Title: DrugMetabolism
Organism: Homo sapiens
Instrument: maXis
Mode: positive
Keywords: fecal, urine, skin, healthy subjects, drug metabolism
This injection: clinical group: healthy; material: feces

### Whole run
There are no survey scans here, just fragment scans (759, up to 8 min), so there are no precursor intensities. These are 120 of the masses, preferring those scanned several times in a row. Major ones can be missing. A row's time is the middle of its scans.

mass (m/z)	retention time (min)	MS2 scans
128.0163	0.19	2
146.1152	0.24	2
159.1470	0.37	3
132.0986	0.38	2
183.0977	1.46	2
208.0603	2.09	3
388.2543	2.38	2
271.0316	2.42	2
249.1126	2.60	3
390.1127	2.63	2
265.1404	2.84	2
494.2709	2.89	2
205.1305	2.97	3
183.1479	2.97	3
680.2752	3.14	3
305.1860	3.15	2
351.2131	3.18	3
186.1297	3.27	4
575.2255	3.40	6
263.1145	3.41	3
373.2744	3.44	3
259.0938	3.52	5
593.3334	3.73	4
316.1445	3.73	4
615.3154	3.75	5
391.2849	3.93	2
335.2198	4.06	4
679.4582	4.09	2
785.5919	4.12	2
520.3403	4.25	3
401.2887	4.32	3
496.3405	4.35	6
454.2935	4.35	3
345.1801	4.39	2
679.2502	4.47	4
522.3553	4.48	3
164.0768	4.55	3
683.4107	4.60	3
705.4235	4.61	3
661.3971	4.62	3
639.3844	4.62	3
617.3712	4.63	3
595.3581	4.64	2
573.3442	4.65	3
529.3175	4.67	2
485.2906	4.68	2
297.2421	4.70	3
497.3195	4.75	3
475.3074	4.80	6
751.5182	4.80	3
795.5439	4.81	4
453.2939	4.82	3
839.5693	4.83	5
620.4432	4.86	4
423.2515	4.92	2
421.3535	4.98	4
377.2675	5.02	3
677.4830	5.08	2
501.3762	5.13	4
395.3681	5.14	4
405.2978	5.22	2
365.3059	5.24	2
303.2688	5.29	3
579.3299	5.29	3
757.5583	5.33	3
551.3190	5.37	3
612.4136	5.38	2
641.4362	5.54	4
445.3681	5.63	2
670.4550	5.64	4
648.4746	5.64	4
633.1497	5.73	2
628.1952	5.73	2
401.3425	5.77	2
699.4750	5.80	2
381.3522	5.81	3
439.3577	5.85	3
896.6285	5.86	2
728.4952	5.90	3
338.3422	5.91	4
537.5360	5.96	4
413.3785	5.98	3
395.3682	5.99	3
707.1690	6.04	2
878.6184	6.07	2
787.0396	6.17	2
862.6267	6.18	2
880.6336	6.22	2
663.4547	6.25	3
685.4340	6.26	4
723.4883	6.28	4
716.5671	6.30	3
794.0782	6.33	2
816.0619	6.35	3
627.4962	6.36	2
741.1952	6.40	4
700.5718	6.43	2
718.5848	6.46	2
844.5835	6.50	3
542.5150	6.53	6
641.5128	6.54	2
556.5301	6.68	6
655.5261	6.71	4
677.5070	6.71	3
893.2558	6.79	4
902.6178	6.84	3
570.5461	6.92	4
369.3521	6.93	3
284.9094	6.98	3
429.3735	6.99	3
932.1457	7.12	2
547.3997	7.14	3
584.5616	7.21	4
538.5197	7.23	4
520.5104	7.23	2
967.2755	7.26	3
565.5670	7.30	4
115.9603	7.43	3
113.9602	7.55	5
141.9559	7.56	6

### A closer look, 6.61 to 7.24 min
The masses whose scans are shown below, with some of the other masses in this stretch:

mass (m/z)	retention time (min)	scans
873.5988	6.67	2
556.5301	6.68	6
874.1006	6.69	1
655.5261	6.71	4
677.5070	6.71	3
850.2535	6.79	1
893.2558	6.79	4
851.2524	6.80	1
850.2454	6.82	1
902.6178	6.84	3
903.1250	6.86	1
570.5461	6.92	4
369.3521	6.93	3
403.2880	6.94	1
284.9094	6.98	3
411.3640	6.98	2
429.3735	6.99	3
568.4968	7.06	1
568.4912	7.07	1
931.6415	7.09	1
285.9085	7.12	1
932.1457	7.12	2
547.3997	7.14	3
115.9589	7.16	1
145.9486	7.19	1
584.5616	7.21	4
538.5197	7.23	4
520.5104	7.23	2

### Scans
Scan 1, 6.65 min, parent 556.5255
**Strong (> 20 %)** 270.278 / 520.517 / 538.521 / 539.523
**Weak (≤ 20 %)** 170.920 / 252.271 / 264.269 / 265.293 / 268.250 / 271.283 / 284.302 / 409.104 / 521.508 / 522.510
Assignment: Likely formula C34H69NO4 ([M+H]+, ion C34H70NO4+). This scan alone may not settle the call.
Assigned peaks: 264.269: C18H34N+; 270.278: C17H36NO+; 538.521: C34H68NO3+ (H2O lost)

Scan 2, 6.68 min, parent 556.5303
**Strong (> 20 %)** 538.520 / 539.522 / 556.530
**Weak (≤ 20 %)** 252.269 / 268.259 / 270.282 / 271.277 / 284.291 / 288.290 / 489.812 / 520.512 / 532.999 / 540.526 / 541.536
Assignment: Tentative composition C34H70NO4+. This scan alone may not settle the call.
Assigned peaks: 252.269: C17H34N+; 284.291: C18H38NO+; 288.290: C17H38NO2+; 538.520: C34H68NO3+ (H2O lost); 556.530: precursor

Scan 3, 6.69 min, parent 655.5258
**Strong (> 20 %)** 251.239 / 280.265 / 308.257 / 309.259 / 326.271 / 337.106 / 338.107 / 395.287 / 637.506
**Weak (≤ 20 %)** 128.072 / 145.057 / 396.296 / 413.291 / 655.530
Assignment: Likely formula C37H70N2O7 ([M+H]+, ion C37H71N2O7+). Likely class: Carboxylic acids and derivatives.
Candidates for C37H70N2O7 [M+H]+, with the chance of each: CC(C)CCCCCCCCCCCC(=O)OC(CCCCCCCCCCCC(C)C)CC(=O)NCC(=O)NC(CO)C(=O)O, p=39%; NAGlySer 15:0/17:0, CCCCCCCCCCCCCCC(=O)OC(CCCCCCCC)CCCCCCCC(=O)NCC(=O)NC(CO)C(=O)O, p=10%; CCCC(C)CCCCCCCCCC(CC(=O)NCC(=O)NC(CO)C(=O)O)OC(=O)CCCCCCCCCCCC(C)C, p=7%; not listed, p=44%
Assigned peaks: 280.265: C18H34NO+; 308.257: C19H34NO2+; 395.287: C22H39N2O4+; 396.296: C19H42NO7+; 413.291: C23H41O6+; 637.506: C37H69N2O6+ (H2O lost); 655.530: precursor

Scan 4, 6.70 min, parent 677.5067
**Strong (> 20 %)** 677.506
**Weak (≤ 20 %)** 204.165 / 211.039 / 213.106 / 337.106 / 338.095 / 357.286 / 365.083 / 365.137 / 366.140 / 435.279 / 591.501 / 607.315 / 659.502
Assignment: Elutes with scan 3, and the two masses fit one molecule, C37H70N2O7, as [M+H]+ there and [M+Na]+ here. The ion is then C37H70N2NaO7+.

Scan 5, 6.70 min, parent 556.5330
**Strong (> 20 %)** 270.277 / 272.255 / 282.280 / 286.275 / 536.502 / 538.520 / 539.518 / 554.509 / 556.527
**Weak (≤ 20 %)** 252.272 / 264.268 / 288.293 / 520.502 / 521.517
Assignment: Likely the lipid Cer 34:0;O3 (C34H69NO4, [M+H]+).
Assigned peaks: 264.268: C18H34N+; 270.277: C17H36NO+; 272.255: C16H34NO2+; 282.280: C18H36NO+; 286.275: C17H36NO2+; 520.502: C34H66NO2+ (2 H2O lost); 538.520: C34H68NO3+ (H2O lost); 556.527: precursor

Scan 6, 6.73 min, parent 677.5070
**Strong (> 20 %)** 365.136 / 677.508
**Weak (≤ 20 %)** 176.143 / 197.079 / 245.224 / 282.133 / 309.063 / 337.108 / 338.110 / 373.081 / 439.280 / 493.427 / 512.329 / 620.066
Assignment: Appears at about the same time as scan 3, and together they fit one molecule, C37H70N2O7, as [M+H]+ there and [M+Na]+ here. That would make the ion C37H70N2NaO7+.

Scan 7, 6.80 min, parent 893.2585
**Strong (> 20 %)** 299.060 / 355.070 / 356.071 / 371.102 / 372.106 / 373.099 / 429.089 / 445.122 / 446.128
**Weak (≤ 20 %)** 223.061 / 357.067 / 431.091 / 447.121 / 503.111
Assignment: Reads as siloxane background ion. This scan alone may not settle the call.

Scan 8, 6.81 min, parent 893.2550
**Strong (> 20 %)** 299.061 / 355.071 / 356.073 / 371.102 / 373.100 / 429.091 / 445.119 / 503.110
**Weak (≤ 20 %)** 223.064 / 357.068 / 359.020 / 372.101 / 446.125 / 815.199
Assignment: Reads as siloxane background ion. This scan alone may not settle the call.

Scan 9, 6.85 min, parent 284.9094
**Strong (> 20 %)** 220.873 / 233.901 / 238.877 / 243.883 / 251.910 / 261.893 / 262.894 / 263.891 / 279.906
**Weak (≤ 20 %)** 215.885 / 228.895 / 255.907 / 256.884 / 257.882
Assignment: Reads as inorganic or metal-containing ion.

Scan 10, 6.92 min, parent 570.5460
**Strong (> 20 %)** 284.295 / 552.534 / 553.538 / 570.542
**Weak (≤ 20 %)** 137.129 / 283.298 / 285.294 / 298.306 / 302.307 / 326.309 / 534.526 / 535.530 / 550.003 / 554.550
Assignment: A weak lead: Cer 35:0;O3, C35H71NO4, [M+H]+.
Assigned peaks: 283.298: C19H39O+; 284.295: C18H38NO+; 534.526: C35H68NO2+ (2 H2O lost); 552.534: C35H70NO3+ (H2O lost); 570.542: precursor

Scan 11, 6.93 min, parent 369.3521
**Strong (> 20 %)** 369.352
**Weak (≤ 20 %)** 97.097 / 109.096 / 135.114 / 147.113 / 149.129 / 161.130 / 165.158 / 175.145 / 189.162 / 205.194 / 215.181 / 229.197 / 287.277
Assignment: Ion formula C27H45+; adduct and structure open. This scan alone may not settle the call.

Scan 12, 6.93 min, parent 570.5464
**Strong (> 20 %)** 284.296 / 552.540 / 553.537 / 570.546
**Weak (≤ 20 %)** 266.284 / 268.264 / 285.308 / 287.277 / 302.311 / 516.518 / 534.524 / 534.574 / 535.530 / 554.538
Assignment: Ion formula C35H72NO4+; adduct and structure open. This scan alone may not settle the call.
Assigned peaks: 266.284: C18H36N+; 268.264: C17H34NO+; 284.296: C18H38NO+; 534.524: C35H68NO2+ (2 H2O lost); 570.546: precursor

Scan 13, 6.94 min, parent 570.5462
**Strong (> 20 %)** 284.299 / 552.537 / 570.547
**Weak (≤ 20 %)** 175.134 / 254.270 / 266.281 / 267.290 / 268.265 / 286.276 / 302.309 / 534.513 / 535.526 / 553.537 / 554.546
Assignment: Likely formula C35H71NO4 ([M+H]+, ion C35H72NO4+). Likely class: Sphingolipids.
Assigned peaks: 266.281: C18H36N+; 268.265: C17H34NO+; 552.537: C35H70NO3+ (H2O lost); 570.547: precursor

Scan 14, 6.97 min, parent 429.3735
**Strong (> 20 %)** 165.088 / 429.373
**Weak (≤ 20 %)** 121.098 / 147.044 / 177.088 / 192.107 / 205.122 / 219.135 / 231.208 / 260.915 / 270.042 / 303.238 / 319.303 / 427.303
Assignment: Tentative composition C29H49O2+.

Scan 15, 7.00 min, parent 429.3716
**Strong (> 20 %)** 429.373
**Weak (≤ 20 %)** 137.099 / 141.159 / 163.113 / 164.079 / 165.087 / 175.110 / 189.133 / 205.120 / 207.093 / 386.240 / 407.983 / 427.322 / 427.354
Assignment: Tentative composition C29H49O2+.

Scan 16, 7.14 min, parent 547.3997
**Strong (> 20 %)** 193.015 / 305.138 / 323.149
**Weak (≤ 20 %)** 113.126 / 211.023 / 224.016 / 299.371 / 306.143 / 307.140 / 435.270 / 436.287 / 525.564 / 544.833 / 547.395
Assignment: [M+H]+ of C33H54O6; a weak lead is Tris(2-ethylhexyl)trimellitate, CCCCC(CC)COC(=O)c1ccc(C(=O)OCC(CC)CCCC)c(C(=O)OCC(CC)CCCC)c1 or something close to it. This scan alone may not settle the call.
Candidates for C33H54O6 [M+H]+, with the chance of each: Tris(2-ethylhexyl)trimellitate, CCCCC(CC)COC(=O)c1ccc(C(=O)OCC(CC)CCCC)c(C(=O)OCC(CC)CCCC)c1, p=41%; trioctyl benzene-1,2,4-tricarboxylate, CCCCCCCCOC(=O)c1ccc(C(=O)OCCCCCCCC)c(C(=O)OCCCCCCCC)c1, p=19%; tris(2-methylheptyl) benzene-1,2,4-tricarboxylate, CCCCCC(C)COC(=O)c1ccc(C(=O)OCC(C)CCCCC)c(C(=O)OCC(C)CCCCC)c1, p=6%; trioctan-2-yl benzene-1,2,4-tricarboxylate, CCCCCCC(C)OC(=O)c1ccc(C(=O)OC(C)CCCCCC)c(C(=O)OC(C)CCCCCC)c1, p=3%; not listed, p=31%
Assigned peaks: 211.023: C9H7O6+; 305.138: C17H21O5+; 323.149: C17H23O6+; 435.270: C25H39O6+ (C8H16 lost); 547.395: precursor

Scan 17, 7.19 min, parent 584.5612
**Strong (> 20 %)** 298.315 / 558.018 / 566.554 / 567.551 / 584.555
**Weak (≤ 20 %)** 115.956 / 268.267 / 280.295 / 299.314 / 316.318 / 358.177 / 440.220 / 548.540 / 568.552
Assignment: Tentative composition C36H74NO4+.
Assigned peaks: 316.318: C19H42NO2+; 548.540: C36H70NO2+ (2 H2O lost); 566.554: C36H72NO3+ (H2O lost); 584.555: precursor

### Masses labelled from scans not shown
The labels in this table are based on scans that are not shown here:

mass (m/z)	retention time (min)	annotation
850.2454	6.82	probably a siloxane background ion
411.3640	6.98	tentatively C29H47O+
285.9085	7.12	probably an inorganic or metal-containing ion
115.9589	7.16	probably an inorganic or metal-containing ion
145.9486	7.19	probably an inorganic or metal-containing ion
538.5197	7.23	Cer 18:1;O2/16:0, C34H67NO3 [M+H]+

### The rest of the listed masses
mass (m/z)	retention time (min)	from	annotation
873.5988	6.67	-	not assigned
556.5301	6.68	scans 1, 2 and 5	likely Cer 34:0;O3, C34H69NO4 [M+H]+
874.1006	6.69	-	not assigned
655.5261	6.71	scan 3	probably C37H70N2O7 [M+H]+
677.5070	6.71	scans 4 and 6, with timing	probably [M+Na]+ of the molecule that gives 655.5261 (C37H70N2O7)
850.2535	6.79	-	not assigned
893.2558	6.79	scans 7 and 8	probably a siloxane background ion
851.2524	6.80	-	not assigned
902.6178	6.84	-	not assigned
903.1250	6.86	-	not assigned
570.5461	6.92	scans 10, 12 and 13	tentatively Cer 35:0;O3, C35H71NO4 [M+H]+
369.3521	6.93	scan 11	probably C27H45+
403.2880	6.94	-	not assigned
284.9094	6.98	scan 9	probably an inorganic or metal-containing ion
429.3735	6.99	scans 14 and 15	tentatively C29H49O2+
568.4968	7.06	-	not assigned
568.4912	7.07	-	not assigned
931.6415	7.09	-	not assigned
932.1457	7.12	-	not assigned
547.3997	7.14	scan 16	tentatively Tris(2-ethylhexyl)trimellitate or an isomer, C33H54O6 [M+H]+, usually a lab contaminant
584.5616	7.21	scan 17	tentatively C36H74NO4+
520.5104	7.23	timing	probably [M+H-H2O]+ of the molecule that gives 538.5197 (Cer 18:1;O2/16:0)

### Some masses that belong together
- At 6.71 min, 2 masses probably come from one molecule, C37H70N2O7: 655.5261 [M+H]+ and 677.5070 [M+Na]+.
- At 7.23 min, 2 masses probably come from one molecule, Cer 18:1;O2/16:0 (C34H67NO3): 538.5197 [M+H]+ and 520.5104 [M+H-H2O]+.